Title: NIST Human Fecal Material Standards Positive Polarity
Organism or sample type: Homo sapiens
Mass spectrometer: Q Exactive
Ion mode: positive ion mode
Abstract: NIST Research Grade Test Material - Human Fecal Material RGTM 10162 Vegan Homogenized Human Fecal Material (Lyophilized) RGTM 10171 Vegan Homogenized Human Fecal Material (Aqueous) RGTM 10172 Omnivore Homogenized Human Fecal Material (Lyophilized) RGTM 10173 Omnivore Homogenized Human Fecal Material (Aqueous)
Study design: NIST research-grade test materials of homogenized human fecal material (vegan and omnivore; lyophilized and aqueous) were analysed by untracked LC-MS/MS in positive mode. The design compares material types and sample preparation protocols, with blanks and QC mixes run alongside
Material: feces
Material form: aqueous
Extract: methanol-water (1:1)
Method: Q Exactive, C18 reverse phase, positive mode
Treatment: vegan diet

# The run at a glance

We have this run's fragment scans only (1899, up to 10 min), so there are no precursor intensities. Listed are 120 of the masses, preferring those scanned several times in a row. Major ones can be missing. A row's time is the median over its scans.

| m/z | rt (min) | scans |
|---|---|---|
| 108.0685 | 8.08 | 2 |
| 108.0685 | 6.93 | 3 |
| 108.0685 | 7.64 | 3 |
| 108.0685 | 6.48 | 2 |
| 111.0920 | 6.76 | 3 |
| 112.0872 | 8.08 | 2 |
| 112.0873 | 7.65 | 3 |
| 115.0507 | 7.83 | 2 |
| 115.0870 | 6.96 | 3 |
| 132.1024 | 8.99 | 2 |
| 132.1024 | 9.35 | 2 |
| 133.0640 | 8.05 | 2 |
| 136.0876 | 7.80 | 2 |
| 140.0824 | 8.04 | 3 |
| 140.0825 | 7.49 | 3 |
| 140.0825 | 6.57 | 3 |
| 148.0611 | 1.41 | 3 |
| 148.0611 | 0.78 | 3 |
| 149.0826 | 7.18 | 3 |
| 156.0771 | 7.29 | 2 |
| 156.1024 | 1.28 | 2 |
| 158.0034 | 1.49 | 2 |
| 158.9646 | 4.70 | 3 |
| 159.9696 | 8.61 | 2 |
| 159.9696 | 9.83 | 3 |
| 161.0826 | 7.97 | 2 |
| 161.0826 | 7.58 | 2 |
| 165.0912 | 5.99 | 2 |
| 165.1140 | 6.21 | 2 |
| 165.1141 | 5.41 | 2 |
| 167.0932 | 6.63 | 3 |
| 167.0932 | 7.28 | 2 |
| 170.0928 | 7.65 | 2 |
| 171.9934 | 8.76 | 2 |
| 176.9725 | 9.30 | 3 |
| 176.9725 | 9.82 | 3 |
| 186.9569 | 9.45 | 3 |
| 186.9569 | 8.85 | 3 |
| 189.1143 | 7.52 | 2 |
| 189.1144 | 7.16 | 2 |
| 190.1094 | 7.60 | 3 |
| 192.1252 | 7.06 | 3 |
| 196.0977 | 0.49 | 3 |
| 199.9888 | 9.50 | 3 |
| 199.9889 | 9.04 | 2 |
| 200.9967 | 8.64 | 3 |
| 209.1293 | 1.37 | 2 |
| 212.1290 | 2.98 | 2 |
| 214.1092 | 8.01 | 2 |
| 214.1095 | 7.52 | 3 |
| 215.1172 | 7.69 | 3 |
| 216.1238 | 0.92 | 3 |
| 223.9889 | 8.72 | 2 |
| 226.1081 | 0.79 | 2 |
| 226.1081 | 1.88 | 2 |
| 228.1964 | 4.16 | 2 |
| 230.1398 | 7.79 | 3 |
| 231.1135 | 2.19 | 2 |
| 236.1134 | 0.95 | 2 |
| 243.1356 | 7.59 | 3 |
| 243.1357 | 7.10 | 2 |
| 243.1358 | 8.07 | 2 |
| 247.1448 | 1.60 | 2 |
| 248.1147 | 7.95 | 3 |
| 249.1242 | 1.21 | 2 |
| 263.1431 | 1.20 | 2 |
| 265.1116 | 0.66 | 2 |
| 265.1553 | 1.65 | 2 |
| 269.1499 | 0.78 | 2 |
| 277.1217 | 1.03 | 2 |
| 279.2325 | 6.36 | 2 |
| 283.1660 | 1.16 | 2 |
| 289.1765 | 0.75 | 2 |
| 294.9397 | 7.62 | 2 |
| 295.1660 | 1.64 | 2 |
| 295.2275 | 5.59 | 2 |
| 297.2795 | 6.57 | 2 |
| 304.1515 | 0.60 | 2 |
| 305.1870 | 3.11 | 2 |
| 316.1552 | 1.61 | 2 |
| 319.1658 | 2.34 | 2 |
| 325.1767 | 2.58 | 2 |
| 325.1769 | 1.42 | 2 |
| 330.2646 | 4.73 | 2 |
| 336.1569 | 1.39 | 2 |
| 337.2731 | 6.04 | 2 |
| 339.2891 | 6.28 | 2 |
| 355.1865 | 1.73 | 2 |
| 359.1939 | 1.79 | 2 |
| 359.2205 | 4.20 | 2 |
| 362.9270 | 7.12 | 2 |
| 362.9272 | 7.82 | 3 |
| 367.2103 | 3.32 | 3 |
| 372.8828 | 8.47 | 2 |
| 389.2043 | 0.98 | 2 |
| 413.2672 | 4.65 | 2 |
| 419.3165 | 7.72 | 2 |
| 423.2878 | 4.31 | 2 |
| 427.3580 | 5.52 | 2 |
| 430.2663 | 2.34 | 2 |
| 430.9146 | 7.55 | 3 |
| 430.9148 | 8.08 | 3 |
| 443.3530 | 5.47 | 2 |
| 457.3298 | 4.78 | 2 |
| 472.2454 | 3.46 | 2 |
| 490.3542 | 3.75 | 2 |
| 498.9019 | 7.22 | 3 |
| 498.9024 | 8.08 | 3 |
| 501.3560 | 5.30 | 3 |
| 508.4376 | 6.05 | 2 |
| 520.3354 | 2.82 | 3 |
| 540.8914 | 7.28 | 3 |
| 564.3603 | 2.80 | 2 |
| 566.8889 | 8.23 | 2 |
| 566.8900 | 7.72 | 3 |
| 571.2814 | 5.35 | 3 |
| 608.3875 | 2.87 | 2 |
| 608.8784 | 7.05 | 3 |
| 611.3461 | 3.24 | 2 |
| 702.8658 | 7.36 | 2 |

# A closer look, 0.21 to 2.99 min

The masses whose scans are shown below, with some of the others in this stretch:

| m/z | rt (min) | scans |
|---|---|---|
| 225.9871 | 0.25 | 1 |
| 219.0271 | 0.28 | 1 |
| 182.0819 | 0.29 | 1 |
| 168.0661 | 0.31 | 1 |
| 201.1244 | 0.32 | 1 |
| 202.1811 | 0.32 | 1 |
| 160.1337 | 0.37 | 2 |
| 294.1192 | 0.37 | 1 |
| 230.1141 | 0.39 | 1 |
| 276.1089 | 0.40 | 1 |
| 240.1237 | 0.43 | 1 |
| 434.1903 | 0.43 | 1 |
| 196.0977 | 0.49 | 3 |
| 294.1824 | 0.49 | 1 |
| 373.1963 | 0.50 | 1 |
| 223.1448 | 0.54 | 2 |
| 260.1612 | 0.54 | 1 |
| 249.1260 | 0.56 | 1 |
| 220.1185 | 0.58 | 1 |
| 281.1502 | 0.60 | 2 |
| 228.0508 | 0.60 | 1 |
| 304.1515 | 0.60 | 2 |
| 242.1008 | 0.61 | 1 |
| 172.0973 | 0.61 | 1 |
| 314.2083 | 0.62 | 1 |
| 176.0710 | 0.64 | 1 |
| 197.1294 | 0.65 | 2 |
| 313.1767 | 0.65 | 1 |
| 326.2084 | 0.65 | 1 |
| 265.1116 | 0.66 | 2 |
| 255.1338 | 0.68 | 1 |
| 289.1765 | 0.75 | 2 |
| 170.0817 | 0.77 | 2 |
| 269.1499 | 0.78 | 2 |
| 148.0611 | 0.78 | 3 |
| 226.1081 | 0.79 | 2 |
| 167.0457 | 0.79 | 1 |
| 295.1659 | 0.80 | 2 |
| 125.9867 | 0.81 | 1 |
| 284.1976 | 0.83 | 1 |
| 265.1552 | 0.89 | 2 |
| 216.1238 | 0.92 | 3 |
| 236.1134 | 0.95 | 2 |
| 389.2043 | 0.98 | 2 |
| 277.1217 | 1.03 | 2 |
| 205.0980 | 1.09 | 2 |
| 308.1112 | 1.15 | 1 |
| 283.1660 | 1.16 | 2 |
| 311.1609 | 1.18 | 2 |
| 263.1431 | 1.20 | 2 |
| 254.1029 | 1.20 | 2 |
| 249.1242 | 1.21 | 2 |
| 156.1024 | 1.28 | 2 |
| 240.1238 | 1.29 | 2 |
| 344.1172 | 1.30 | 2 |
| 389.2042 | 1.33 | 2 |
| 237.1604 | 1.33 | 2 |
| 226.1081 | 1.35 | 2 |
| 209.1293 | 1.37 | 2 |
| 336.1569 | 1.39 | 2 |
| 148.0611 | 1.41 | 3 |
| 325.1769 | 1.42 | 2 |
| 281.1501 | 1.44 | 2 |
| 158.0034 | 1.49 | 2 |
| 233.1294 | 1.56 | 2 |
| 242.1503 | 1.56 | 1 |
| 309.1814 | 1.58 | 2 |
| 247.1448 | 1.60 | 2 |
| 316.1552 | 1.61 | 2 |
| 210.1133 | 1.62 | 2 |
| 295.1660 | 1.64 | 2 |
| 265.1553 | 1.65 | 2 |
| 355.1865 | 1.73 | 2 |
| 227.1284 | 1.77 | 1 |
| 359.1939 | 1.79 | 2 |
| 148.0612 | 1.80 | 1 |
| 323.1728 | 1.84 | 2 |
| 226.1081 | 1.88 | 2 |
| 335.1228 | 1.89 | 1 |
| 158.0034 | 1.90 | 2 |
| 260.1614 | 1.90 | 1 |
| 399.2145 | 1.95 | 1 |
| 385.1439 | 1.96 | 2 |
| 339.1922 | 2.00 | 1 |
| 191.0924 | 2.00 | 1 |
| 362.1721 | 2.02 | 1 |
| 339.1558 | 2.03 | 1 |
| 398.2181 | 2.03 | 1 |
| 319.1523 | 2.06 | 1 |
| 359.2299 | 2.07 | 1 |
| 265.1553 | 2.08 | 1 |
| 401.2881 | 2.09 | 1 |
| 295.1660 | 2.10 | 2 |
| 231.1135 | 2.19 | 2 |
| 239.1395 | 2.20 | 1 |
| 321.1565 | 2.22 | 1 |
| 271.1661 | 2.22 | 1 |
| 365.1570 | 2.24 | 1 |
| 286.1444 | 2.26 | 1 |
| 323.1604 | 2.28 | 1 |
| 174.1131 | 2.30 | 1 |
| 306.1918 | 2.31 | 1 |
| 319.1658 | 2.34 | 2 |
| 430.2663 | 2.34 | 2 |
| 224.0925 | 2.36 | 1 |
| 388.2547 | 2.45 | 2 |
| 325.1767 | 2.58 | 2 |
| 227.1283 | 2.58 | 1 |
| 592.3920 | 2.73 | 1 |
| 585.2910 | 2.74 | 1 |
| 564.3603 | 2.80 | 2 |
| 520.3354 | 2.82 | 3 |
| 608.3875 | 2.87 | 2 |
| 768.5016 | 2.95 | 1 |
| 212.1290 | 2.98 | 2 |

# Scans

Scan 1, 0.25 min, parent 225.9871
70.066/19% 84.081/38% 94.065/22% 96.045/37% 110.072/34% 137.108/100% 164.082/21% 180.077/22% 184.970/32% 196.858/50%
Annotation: No annotation.

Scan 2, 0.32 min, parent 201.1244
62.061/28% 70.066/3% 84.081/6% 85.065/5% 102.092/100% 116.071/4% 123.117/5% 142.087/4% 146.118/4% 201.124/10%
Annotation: Best formula C9H16N2O3 as [M+H]+; not identified further.
Peak assignments:
62.061 C2H8NO+
84.081 C5H10N+
85.065 C5H9O+
102.092 C5H12NO+ loss of C4H5NO2
116.071 C5H10NO2+ loss of C4H7NO
142.087 C7H12NO2+ loss of C2H5NO
201.124 C9H17N2O3+ precursor

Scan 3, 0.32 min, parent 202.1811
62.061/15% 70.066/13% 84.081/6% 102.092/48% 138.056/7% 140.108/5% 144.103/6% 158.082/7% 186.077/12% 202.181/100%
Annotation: Ion formula C11H24NO2+; adduct and structure open.
Peak assignments:
62.061 C2H8NO+
70.066 C4H8N+
84.081 C5H10N+
102.092 C5H12NO+
140.108 C8H14NO+
144.103 C7H14NO2+ loss of C4H10
202.181 C11H24NO2+ precursor
Possible structures for C11H23NO2 [M+H]+ (probability):
4-Hydroxy-1-(2-hydroxyethyl)-2,2,6,6-tetramethylpiperidine, CC1(C)CC(O)CC(C)(C)N1CCO 15%
something else 85%

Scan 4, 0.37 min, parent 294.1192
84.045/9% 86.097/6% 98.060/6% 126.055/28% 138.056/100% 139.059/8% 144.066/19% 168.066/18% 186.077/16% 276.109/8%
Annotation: Level 2: N-Acetylmuramic Acid | C11H19NO8 | [M+H]+ | CC(=O)NC1C(O)OC(CO)C(O)C1OC(C)C(=O)O A positional isomer or stereoisomer could give the same spectrum.
Peak assignments:
84.045 C4H6NO+
98.060 C5H8NO+
126.055 C6H8NO2+
138.056 C7H8NO2+
144.066 C6H10NO3+
168.066 C8H10NO3+
186.077 C8H12NO4+
276.109 C11H18NO7+ loss of H2O

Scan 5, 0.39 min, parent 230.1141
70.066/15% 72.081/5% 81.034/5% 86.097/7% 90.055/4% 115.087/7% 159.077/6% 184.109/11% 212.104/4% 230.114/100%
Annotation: Likely formula C9H15N3O4 ([M+H]+, ion C9H16N3O4+).
Peak assignments:
70.066 C4H8N+
72.081 C4H10N+
81.034 C5H5O+
86.097 C5H12N+
90.055 C3H8NO2+
115.087 C5H11N2O+
159.077 C6H11N2O3+ loss of C3H5NO
184.109 C8H14N3O2+ loss of CH2O2
212.104 C9H14N3O3+ loss of H2O
230.114 C9H16N3O4+ precursor

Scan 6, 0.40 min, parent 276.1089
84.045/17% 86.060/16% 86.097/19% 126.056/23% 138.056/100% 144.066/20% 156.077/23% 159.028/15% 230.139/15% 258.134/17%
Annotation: Appears at about the same time as scan 4, and the two masses fit one molecule, C11H19NO8, as [M+H]+ there and [M+H-H2O]+ here. The ion is then C11H18NO7+.
Peak assignments:
84.045 C4H6NO+
86.060 C4H8NO+
86.097 C5H12N+
126.056 C6H8NO2+
138.056 C7H8NO2+
144.066 C6H10NO3+
Possible structures (probability):
N-Acetylmuramic Acid, CC(=O)NC1C(O)OC(CO)C(O)C1OC(C)C(=O)O as [M+H-H2O]+ 28%
CC(O)=NC1C2OCC(O2)C(O)C1OC(C)C(=O)O as [M+H]+ 20%
C=CC(=O)N(C(C)=O)C1C(O)OC(CO)C(O)C1O as [M+H]+ 12%
something else 40%

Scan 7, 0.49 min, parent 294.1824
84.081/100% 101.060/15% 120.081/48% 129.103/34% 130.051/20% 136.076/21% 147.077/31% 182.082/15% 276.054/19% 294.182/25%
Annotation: Ion formula C15H24N3O3+; adduct and structure open.
Peak assignments:
84.081 C5H10N+
101.060 C5H9O2+
120.081 C8H10N+
129.103 C6H13N2O+
130.051 C5H8NO3+
136.076 C8H10NO+
147.077 C5H11N2O3+
182.082 C9H12NO3+
294.182 C15H24N3O3+ precursor

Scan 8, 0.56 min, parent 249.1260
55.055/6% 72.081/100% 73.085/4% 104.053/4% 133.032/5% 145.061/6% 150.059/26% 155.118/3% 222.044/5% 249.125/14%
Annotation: Low-mass fragments fit 145.061 C5H9N2O3+, 72.081 C4H10N+, 55.055 C4H7+.

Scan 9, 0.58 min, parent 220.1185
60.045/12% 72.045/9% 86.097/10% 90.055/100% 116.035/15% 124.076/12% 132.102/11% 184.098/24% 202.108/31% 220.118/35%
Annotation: [M+H]+, C9H17NO5, CC(C)(CO)C(O)C(=O)NCCC(=O)O, pantothenic acid [level 2].
Peak assignments:
72.045 C3H6NO+
86.097 C5H12N+
90.055 C3H8NO2+
116.035 C4H6NO3+ from *C(=O)NCCC(=O)O
124.076 C7H10NO+
184.098 C9H14NO3+ loss of 2 H2O
202.108 C9H16NO4+ loss of H2O
220.118 C9H18NO5+ precursor

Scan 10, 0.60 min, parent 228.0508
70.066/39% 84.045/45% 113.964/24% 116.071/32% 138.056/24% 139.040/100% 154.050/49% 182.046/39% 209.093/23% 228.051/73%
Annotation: Likely formula C9H9NO6 ([M+H]+, ion C9H10NO6+).
Peak assignments:
84.045 C4H6NO+
138.056 C7H8NO2+ loss of C2H2O4
139.040 C7H7O3+ loss of C2H3NO3
154.050 C7H8NO3+ loss of C2H2O3
182.046 C8H8NO4+ loss of CH2O2
228.051 C9H10NO6+ precursor

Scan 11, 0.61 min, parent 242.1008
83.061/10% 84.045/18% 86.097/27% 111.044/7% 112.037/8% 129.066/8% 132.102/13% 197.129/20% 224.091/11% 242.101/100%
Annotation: Elutes with scan 9, and together they fit one molecule, C9H17NO5, as [M+H]+ there and [M+Na]+ here. [M+Na]+ of C9H17NO5; best candidate, uncertain: pantothenic acid, CC(C)(CO)C(O)C(=O)NCCC(=O)O.
Peak assignments:
84.045 C4H6NO+
86.097 C5H12N+
111.044 C6H7O2+
112.037 C3H7NNaO2+
132.102 C6H14NO2+
224.091 C9H15NNaO4+ loss of H2O
242.101 C9H17NNaO5+ precursor
Possible structures for C9H17NO5 [M+Na]+ (probability):
pantothenic acid, CC(C)(CO)C(O)C(=O)NCCC(=O)O 58%
something else 42%

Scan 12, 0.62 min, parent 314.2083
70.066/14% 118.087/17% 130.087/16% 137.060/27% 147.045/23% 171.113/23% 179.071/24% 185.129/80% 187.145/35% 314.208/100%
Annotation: Likely formula C15H27N3O4 ([M+H]+, ion C15H28N3O4+). A better scan would help confirm this.
Peak assignments:
70.066 C4H8N+
118.087 C5H12NO2+
130.087 C6H12NO2+
137.060 C8H9O2+
147.045 C9H7O2+
171.113 C8H15N2O2+
185.129 C9H17N2O2+
187.145 C9H19N2O2+
314.208 C15H28N3O4+ precursor

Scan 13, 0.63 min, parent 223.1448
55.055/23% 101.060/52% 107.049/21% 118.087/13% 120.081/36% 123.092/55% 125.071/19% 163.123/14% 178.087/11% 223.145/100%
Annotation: Tentative composition C12H19N2O2+.
Peak assignments:
55.055 C4H7+
101.060 C5H9O2+
107.049 C7H7O+
118.087 C5H12NO2+
120.081 C8H10N+
123.092 C7H11N2+
125.071 C6H9N2O+ loss of C6H10O
163.123 C10H15N2+ loss of C2H4O2
178.087 C10H12NO2+ loss of C2H7N
223.145 C12H19N2O2+ precursor

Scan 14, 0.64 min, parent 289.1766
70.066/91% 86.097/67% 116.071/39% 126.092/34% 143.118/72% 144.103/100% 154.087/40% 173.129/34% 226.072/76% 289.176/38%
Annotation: Likely formula C13H24N2O5 ([M+H]+, ion C13H25N2O5+). Class: Carboxylic acids and derivatives. A better scan would help confirm this.
Peak assignments:
70.066 C4H8N+
86.097 C5H12N+
116.071 C5H10NO2+
126.092 C7H12NO+
143.118 C7H15N2O+
144.103 C7H14NO2+
154.087 C8H12NO2+
173.129 C8H17N2O2+
289.176 C13H25N2O5+ precursor

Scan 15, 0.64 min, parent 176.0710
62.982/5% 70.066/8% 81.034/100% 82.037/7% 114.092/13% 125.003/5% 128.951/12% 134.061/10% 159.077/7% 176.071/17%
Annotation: Tentative composition C10H10NO2+.
Peak assignments:
81.034 C5H5O+ loss of C5H5NO
134.061 C8H8NO+ loss of C2H2O
176.071 C10H10NO2+ precursor
Possible structures for C10H9NO2 [M+H]+ (probability):
O=Cc1cccn1Cc1ccco1 24%
1-(furan-2-ylmethyl)pyridin-4-one, O=c1ccn(Cc2ccco2)cc1 4%
something else 72%

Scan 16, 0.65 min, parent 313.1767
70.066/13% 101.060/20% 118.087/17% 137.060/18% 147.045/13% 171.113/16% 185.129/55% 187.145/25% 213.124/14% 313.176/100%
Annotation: Tentative formulas, best first: C15H25N2O5+, score 0.72. The first would be C15H24N2O5 as [M+H]+. If C15H25N2O5+: fragments: 213.124 C10H17N2O3+, 187.145 C9H19N2O2+, 185.129 C9H17N2O2+, 171.113 C8H15N2O2+, 147.045 C9H7O2+, 137.060 C8H9O2+, 118.087 C5H12NO2+, 101.060 C5H9O2+, 70.066 C4H8N+.

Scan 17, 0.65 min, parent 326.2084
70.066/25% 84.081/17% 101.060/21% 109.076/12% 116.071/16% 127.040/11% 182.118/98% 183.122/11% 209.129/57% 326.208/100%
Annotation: Tentative formulas, best first: C16H28N3O4+, score 0.77. The first would be C16H27N3O4 as [M+H]+. If C16H28N3O4+: peaks explained: 209.129 C11H17N2O2+, 182.118 C10H16NO2+, 127.040 C6H7O3+, 116.071 C5H10NO2+, 109.076 C6H9N2+, 101.060 C5H9O2+, 84.081 C5H10N+, 70.066 C4H8N+.

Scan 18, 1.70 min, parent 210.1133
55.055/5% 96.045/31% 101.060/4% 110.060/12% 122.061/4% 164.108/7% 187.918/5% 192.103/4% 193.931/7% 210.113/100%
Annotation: Ion formula C11H16NO3+; adduct and structure open.
Peak assignments:
55.055 C4H7+
96.045 C5H6NO+
101.060 C5H9O2+
110.060 C6H8NO+
122.061 C7H8NO+ loss of C4H8O2
164.108 C10H14NO+ loss of CH2O2
192.103 C11H14NO2+ loss of H2O
210.113 C11H16NO3+ precursor

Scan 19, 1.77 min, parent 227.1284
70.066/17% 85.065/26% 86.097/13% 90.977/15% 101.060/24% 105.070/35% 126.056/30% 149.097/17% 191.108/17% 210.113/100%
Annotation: Precursor loses 2 H2O to 191.108. Low-mass fragments fit 149.097 C10H13O+, 105.070 C8H9+, 101.060 C5H9O2+, 86.097 C5H12N+, 85.065 C5H9O+, 70.066 C4H8N+.

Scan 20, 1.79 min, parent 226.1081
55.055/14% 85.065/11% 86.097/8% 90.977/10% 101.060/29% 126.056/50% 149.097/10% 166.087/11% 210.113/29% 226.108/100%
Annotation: Likely formula C11H15NO4 ([M+H]+, ion C11H16NO4+).
Peak assignments:
55.055 C4H7+
85.065 C5H9O+
86.097 C5H12N+
101.060 C5H9O2+
126.056 C6H8NO2+
149.097 C10H13O+ loss of CH3NO3
166.087 C9H12NO2+ loss of C2H4O2
226.108 C11H16NO4+ precursor

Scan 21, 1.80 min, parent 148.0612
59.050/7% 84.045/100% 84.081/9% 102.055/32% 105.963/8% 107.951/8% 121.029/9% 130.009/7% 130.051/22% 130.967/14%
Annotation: C5H9NO4, seen as [M+H]+; assigned to glutamic acid, NC(CCC(=O)O)C(=O)O. Class: Carboxylic acids and derivatives.
Peak assignments:
59.050 C3H7O+ loss of C2H3NO3
84.045 C4H6NO+ loss of CH2O2 + H2O
102.055 C4H8NO2+ loss of CH2O2
130.051 C5H8NO3+ loss of H2O
Possible structures for C5H9NO4 [M+H]+ (probability):
glutamic acid, NC(CCC(=O)O)C(=O)O 91%
something else 9%

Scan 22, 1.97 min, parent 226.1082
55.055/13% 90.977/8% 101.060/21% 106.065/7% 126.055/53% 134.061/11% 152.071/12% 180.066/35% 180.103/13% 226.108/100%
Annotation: Likely formula C11H15NO4 ([M+H]+, ion C11H16NO4+).
Peak assignments:
55.055 C4H7+
101.060 C5H9O2+
106.065 C7H8N+
126.055 C6H8NO2+
134.061 C8H8NO+ loss of C3H8O3
152.071 C8H10NO2+ loss of C3H6O2
180.066 C9H10NO3+ loss of C2H6O
180.103 C10H14NO2+ loss of CH2O2
226.108 C11H16NO4+ precursor

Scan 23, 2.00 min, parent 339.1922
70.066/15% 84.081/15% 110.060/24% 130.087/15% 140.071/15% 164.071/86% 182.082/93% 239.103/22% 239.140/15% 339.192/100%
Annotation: Tentative composition C17H27N2O5+. A better scan would help confirm this.
Peak assignments:
70.066 C4H8N+
84.081 C5H10N+
110.060 C6H8NO+
130.087 C6H12NO2+
140.071 C7H10NO2+
164.071 C9H10NO2+
182.082 C9H12NO3+
239.103 C11H15N2O4+
239.140 C12H19N2O3+
339.192 C17H27N2O5+ precursor

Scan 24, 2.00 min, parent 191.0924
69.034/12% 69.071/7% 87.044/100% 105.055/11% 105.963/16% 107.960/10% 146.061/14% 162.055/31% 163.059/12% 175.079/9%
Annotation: Likely formula C8H14O5 ([M+H]+, ion C8H15O5+).
Peak assignments:
69.034 C4H5O+
69.071 C5H9+
87.044 C4H7O2+
105.055 C4H9O3+ loss of C4H6O2

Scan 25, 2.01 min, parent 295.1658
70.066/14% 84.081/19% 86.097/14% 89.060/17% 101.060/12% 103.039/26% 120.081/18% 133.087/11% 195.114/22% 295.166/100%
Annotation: Tentative composition C15H23N2O4+.
Peak assignments:
70.066 C4H8N+
84.081 C5H10N+
86.097 C5H12N+
101.060 C5H9O2+
103.039 C4H7O3+
120.081 C8H10N+
195.114 C10H15N2O2+
295.166 C15H23N2O4+ precursor

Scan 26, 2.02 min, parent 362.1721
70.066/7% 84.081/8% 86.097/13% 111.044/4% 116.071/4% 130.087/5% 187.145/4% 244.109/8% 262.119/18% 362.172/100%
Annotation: Tentative formulas, best first: C18H24N3O5+, score 0.67. The first would be C18H23N3O5 as [M+H]+. If C18H24N3O5+: fragments: 262.119 C13H16N3O3+, 244.109 C13H14N3O2+, 187.145 C9H19N2O2+, 130.087 C6H12NO2+, 116.071 C5H10NO2+, 111.044 C6H7O2+, 86.097 C5H12N+, 84.081 C5H10N+, 70.066 C4H8N+.

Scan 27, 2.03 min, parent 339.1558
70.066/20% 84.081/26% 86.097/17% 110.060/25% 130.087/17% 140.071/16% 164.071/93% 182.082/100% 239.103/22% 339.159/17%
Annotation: Tentative formulas, best first: C16H23N2O6+, score 0.37. Low-mass fragments fit 140.071 C7H10NO2+, 130.087 C6H12NO2+, 110.060 C6H8NO+, 86.097 C5H12N+, 84.081 C5H10N+, 70.066 C4H8N+.

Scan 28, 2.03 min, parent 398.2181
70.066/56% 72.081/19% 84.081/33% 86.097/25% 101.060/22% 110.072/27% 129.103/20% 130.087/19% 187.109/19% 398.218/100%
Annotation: Low-mass fragments fit 130.087 C6H12NO2+, 129.103 C6H13N2O+, 110.072 C5H8N3+, 101.060 C5H9O2+, 86.097 C5H12N+, 84.081 C5H10N+, 72.081 C4H10N+, 70.066 C4H8N+.

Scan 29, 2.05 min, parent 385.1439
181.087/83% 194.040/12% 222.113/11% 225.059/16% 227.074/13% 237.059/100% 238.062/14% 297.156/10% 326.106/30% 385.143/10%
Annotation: Likely formula C17H24N2O6S ([M+H]+, ion C17H25N2O6S+).
Peak assignments:
181.087 C10H13O3+
194.040 C10H10O2S+•
222.113 C12H16NO3+
225.059 C11H13O3S+
227.074 C11H15O3S+
237.059 C12H13O3S+
326.106 C15H20NO5S+ loss of C2H5NO
385.143 C17H25N2O6S+ precursor

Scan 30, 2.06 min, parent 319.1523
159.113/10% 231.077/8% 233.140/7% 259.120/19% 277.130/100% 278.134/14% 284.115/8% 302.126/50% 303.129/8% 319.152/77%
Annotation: Tentative composition C14H19N6O3+. A better scan would help confirm this.
Peak assignments:
159.113 C7H15N2O2+
231.077 C12H11N2O3+ loss of C2H8N4
233.140 C12H17N4O+ loss of C2H2N2O2
259.120 C13H15N4O2+ loss of CH4N2O
277.130 C13H17N4O3+ loss of CH2N2
284.115 C14H14N5O2+ loss of H2O + NH3
302.126 C14H16N5O3+ loss of NH3
319.152 C14H19N6O3+ precursor

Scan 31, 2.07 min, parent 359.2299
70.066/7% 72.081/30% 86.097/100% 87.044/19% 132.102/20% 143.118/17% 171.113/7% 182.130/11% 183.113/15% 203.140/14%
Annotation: [M+H]+ of C16H30N4O5; a weak lead is Gln-Val-Leu, CC(C)CC(NC(=O)C(NC(=O)C(N)CCC(N)=O)C(C)C)C(=O)O or something close to it.
Peak assignments:
70.066 C4H8N+
72.081 C4H10N+
86.097 C5H12N+
87.044 C4H7O2+
132.102 C6H14NO2+
143.118 C7H15N2O+
171.113 C8H15N2O2+
182.130 C9H16N3O+
183.113 C9H15N2O2+
203.140 C9H19N2O3+
Possible structures for C16H30N4O5 [M+H]+ (probability):
Gln-Val-Leu, CC(C)CC(NC(=O)C(NC(=O)C(N)CCC(N)=O)C(C)C)C(=O)O 33%
Gln-Val-Ile, CCC(C)C(NC(=O)C(NC(=O)C(N)CCC(N)=O)C(C)C)C(=O)O 12%
something else 55%

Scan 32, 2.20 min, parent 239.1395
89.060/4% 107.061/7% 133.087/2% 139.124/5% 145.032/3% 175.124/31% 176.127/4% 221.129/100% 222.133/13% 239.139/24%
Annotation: Likely formula C12H18N2O3 ([M+H]+, ion C12H19N2O3+).
Peak assignments:
107.061 C6H7N2+
139.124 C8H15N2+
175.124 C11H15N2+ loss of CH2O2 + H2O
221.129 C12H17N2O2+ loss of H2O
239.139 C12H19N2O3+ precursor

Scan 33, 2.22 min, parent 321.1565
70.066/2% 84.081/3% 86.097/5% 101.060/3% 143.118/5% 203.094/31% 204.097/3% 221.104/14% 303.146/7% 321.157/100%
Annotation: C15H21N4O4+ fits the precursor's mass; [M+H]+ of C15H20N4O4. Structure not assigned.
Peak assignments:
70.066 C4H8N+
84.081 C5H10N+
86.097 C5H12N+
101.060 C5H9O2+
143.118 C7H15N2O+
203.094 C10H11N4O+
221.104 C10H13N4O2+
303.146 C15H19N4O3+ loss of H2O
321.157 C15H21N4O4+ precursor

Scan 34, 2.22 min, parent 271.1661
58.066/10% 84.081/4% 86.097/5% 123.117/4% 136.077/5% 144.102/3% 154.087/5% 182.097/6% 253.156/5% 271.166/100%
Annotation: Tentative composition C13H23N2O4+.
Peak assignments:
58.066 C3H8N+
84.081 C5H10N+
86.097 C5H12N+
123.117 C9H15+
136.077 C8H10NO+
144.102 C7H14NO2+
154.087 C8H12NO2+
182.097 C13H12N+
253.156 C13H21N2O3+ loss of H2O
271.166 C13H23N2O4+ precursor

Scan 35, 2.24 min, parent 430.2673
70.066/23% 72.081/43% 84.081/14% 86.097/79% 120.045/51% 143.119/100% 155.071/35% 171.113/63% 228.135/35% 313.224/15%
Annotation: Likely formula C19H35N5O6 ([M+H]+, ion C19H36N5O6+).
Peak assignments:
70.066 C4H8N+
72.081 C4H10N+
84.081 C5H10N+
86.097 C5H12N+
120.045 C7H6NO+
143.119 C7H15N2O+
155.071 C8H11O3+
171.113 C8H15N2O2+
228.135 C10H18N3O3+
313.224 C15H29N4O3+

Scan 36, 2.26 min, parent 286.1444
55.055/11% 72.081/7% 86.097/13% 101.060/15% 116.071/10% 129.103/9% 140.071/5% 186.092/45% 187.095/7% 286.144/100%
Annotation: Ion formula C17H20NO3+; adduct and structure open.
Peak assignments:
55.055 C4H7+
72.081 C4H10N+
86.097 C5H12N+
101.060 C5H9O2+
116.071 C5H10NO2+
140.071 C7H10NO2+
186.092 C12H12NO+
286.144 C17H20NO3+ precursor

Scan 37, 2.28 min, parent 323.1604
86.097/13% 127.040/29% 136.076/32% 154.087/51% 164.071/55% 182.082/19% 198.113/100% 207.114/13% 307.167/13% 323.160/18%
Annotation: Tentative composition C16H23N2O5+.
Peak assignments:
86.097 C5H12N+
127.040 C6H7O3+
136.076 C8H10NO+
154.087 C8H12NO2+
164.071 C9H10NO2+
182.082 C9H12NO3+
198.113 C10H16NO3+
207.114 C11H15N2O2+
323.160 C16H23N2O5+ precursor

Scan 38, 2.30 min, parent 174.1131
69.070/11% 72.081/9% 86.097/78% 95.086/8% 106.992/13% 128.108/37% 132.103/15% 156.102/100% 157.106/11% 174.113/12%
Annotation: Likely formula C8H15NO3 ([M+H]+, ion C8H16NO3+).
Peak assignments:
69.070 C5H9+
72.081 C4H10N+
86.097 C5H12N+ loss of C3H4O3
95.086 C7H11+ loss of CH5NO3
128.108 C7H14NO+ loss of CH2O2
132.103 C6H14NO2+ loss of C2H2O
156.102 C8H14NO2+ loss of H2O
174.113 C8H16NO3+ precursor
Possible structures for C8H15NO3 [M+H]+ (probability):
N-acetyl-l-leucine, CC(=O)NC(CC(C)C)C(=O)O 8%
acetyl (2S,3S)-2-amino-3-methylpentanoate, CCC(C)C(N)C(=O)OC(C)=O 4%
N-Acetyl-allo-isoleucine, CCC(C)C(NC(C)=O)C(=O)O 4%
N-acetyl-d-norleucine, CCCCC(NC(C)=O)C(=O)O 3%
something else 81%

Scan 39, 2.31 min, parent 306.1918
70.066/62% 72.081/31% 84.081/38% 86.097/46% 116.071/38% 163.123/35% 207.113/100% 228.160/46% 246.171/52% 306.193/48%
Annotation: Tentative composition C14H28NO6+. The call may need more than this one scan.
Peak assignments:
70.066 C4H8N+
72.081 C4H10N+
84.081 C5H10N+
86.097 C5H12N+
116.071 C5H10NO2+
228.160 C12H22NO3+ loss of C2H6O3
246.171 C12H24NO4+ loss of C2H4O2
306.193 C14H28NO6+ precursor

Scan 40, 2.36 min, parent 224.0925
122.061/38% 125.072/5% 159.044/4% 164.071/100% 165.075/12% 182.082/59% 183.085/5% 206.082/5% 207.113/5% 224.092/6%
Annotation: Ion formula C11H14NO4+; adduct and structure open.
Peak assignments:
122.061 C7H8NO+
159.044 C10H7O2+
164.071 C9H10NO2+ loss of C2H4O2
182.082 C9H12NO3+ loss of C2H2O
206.082 C11H12NO3+ loss of H2O
224.092 C11H14NO4+ precursor

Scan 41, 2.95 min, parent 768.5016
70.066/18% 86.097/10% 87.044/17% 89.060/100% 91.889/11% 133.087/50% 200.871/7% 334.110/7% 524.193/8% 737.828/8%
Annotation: Low-mass fragments fit 133.087 C6H13O3+, 89.060 C4H9O2+, 87.044 C4H7O2+, 86.097 C5H12N+, 70.066 C4H8N+.

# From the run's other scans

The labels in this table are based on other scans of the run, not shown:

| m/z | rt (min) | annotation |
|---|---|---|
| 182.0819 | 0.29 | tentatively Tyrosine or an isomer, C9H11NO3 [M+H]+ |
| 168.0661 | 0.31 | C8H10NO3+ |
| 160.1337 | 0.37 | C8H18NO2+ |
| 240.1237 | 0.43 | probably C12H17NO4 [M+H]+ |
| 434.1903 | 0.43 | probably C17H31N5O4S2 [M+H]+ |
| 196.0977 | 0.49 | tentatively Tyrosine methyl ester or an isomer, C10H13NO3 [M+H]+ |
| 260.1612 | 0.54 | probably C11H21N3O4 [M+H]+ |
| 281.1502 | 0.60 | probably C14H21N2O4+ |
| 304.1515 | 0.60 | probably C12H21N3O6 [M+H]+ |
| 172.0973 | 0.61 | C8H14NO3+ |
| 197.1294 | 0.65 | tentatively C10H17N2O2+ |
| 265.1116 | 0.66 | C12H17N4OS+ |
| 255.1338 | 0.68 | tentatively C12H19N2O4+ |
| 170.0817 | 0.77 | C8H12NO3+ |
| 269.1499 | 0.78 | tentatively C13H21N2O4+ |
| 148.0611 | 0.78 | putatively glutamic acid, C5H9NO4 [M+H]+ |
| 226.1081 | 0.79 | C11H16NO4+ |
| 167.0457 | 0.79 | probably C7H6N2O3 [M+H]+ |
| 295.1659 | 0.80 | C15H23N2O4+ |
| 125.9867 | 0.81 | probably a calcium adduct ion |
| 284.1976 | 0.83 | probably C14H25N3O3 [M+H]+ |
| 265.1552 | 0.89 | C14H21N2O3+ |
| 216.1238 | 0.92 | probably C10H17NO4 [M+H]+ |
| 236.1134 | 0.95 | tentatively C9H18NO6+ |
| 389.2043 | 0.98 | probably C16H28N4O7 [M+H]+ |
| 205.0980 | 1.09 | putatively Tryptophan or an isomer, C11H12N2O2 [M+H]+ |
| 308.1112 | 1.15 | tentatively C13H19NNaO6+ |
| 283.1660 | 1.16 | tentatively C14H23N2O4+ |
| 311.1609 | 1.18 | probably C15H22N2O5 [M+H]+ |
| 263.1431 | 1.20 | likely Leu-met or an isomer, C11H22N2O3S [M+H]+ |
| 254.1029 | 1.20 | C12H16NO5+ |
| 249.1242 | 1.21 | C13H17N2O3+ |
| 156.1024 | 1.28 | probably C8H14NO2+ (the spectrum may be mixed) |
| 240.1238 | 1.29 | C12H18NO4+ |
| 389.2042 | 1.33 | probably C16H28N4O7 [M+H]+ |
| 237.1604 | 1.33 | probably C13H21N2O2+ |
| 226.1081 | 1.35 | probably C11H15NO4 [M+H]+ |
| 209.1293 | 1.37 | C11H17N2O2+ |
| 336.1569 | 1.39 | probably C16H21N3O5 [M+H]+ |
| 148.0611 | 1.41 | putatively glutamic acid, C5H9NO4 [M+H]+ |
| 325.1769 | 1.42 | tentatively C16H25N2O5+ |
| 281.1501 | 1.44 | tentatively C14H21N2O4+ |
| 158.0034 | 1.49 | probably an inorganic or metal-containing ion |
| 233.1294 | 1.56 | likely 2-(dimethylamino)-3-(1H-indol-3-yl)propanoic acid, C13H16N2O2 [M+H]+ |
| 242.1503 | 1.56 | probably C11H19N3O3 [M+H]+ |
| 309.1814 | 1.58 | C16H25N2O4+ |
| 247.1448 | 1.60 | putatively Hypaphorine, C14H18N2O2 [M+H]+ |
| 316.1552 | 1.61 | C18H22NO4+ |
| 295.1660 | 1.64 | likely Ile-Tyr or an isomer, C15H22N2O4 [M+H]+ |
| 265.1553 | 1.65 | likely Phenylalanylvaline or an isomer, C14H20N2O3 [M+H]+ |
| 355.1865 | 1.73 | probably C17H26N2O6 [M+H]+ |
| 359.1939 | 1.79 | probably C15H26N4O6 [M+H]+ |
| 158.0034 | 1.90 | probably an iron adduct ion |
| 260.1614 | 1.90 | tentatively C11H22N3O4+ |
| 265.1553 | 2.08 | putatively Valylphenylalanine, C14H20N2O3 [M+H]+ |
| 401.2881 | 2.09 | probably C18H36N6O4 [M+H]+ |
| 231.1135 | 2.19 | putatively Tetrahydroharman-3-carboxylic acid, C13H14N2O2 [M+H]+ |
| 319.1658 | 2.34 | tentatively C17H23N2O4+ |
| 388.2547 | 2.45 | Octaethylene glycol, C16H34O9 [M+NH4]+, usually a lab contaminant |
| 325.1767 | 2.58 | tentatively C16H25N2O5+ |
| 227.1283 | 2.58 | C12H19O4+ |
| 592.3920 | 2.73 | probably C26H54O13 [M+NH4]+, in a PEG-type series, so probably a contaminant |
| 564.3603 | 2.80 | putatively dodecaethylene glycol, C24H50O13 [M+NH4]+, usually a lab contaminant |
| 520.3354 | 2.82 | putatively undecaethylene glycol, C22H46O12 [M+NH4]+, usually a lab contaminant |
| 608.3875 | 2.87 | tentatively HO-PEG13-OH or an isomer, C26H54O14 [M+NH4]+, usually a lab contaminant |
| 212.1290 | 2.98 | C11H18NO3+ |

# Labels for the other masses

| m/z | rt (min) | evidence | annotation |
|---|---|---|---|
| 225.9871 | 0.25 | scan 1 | no label |
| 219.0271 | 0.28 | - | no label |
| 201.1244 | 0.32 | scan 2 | probably C9H16N2O3 [M+H]+ |
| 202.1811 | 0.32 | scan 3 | C11H24NO2+ |
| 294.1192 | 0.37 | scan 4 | putatively N-Acetylmuramic Acid, C11H19NO8 [M+H]+ |
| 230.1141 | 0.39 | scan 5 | probably C9H15N3O4 [M+H]+ |
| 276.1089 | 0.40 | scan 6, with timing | probably [M+H-H2O]+ of the molecule that gives 294.1192 (putatively N-Acetylmuramic Acid) |
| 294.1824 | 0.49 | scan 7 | C15H24N3O3+ |
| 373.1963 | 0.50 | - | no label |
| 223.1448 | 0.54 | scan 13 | tentatively C12H19N2O2+ |
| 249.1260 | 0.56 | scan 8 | no label |
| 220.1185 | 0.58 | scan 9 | putatively pantothenic acid, C9H17NO5 [M+H]+ |
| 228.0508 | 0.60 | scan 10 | probably C9H9NO6 [M+H]+ |
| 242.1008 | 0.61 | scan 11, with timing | probably [M+Na]+ of the molecule that gives 220.1185 (putatively pantothenic acid) |
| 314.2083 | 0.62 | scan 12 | probably C15H27N3O4 [M+H]+ |
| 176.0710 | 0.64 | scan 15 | tentatively C10H10NO2+ |
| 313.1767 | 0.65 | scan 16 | no label |
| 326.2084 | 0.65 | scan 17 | no label |
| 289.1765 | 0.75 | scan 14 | probably C13H24N2O5 [M+H]+ |
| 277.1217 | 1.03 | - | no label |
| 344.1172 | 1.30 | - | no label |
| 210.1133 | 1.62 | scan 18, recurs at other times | C11H16NO3+ (perhaps background, or a peak's tail) |
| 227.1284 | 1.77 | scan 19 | no label |
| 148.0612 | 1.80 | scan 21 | glutamic acid, C5H9NO4 [M+H]+ |
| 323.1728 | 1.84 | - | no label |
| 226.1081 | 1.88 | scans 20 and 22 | probably C11H15NO4 [M+H]+ |
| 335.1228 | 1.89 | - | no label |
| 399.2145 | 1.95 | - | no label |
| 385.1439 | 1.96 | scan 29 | probably C17H24N2O6S [M+H]+ |
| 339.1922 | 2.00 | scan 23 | tentatively C17H27N2O5+ |
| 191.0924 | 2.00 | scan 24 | probably C8H14O5 [M+H]+ |
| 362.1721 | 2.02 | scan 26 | no label |
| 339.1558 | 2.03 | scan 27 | no label |
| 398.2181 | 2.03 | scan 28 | no label |
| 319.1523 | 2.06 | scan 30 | tentatively C14H19N6O3+ |
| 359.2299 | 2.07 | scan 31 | tentatively Gln-Val-Leu or an isomer, C16H30N4O5 [M+H]+ |
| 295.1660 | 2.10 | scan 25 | tentatively C15H23N2O4+ |
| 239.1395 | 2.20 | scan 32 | probably C12H18N2O3 [M+H]+ |
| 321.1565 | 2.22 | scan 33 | probably C15H20N4O4 [M+H]+ |
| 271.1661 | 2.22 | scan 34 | tentatively C13H23N2O4+ |
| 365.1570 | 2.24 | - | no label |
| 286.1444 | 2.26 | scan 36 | C17H20NO3+ |
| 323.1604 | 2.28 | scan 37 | tentatively C16H23N2O5+ |
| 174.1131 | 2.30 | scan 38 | probably C8H15NO3 [M+H]+ |
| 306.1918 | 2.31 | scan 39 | tentatively C14H28NO6+ |
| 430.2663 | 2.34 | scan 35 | probably C19H35N5O6 [M+H]+ |
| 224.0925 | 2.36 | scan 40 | C11H14NO4+ |
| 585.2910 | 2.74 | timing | probably [M+K]+ of the molecule that gives 564.3603 (putatively dodecaethylene glycol), usually a lab contaminant |
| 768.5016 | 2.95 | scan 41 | no label |

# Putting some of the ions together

- At 0.37 min, 2 masses probably come from one molecule, putatively N-Acetylmuramic Acid (C11H19NO8): 294.1192 [M+H]+ and 276.1089 [M+H-H2O]+.
- At 0.58 min, 2 masses probably come from one molecule, putatively pantothenic acid (C9H17NO5): 220.1185 [M+H]+ and 242.1008 [M+Na]+.
- At 2.80 min, 2 masses probably come from one molecule, putatively dodecaethylene glycol (C24H50O13), usually a lab contaminant: 564.3603 [M+NH4]+ and 585.2910 [M+K]+.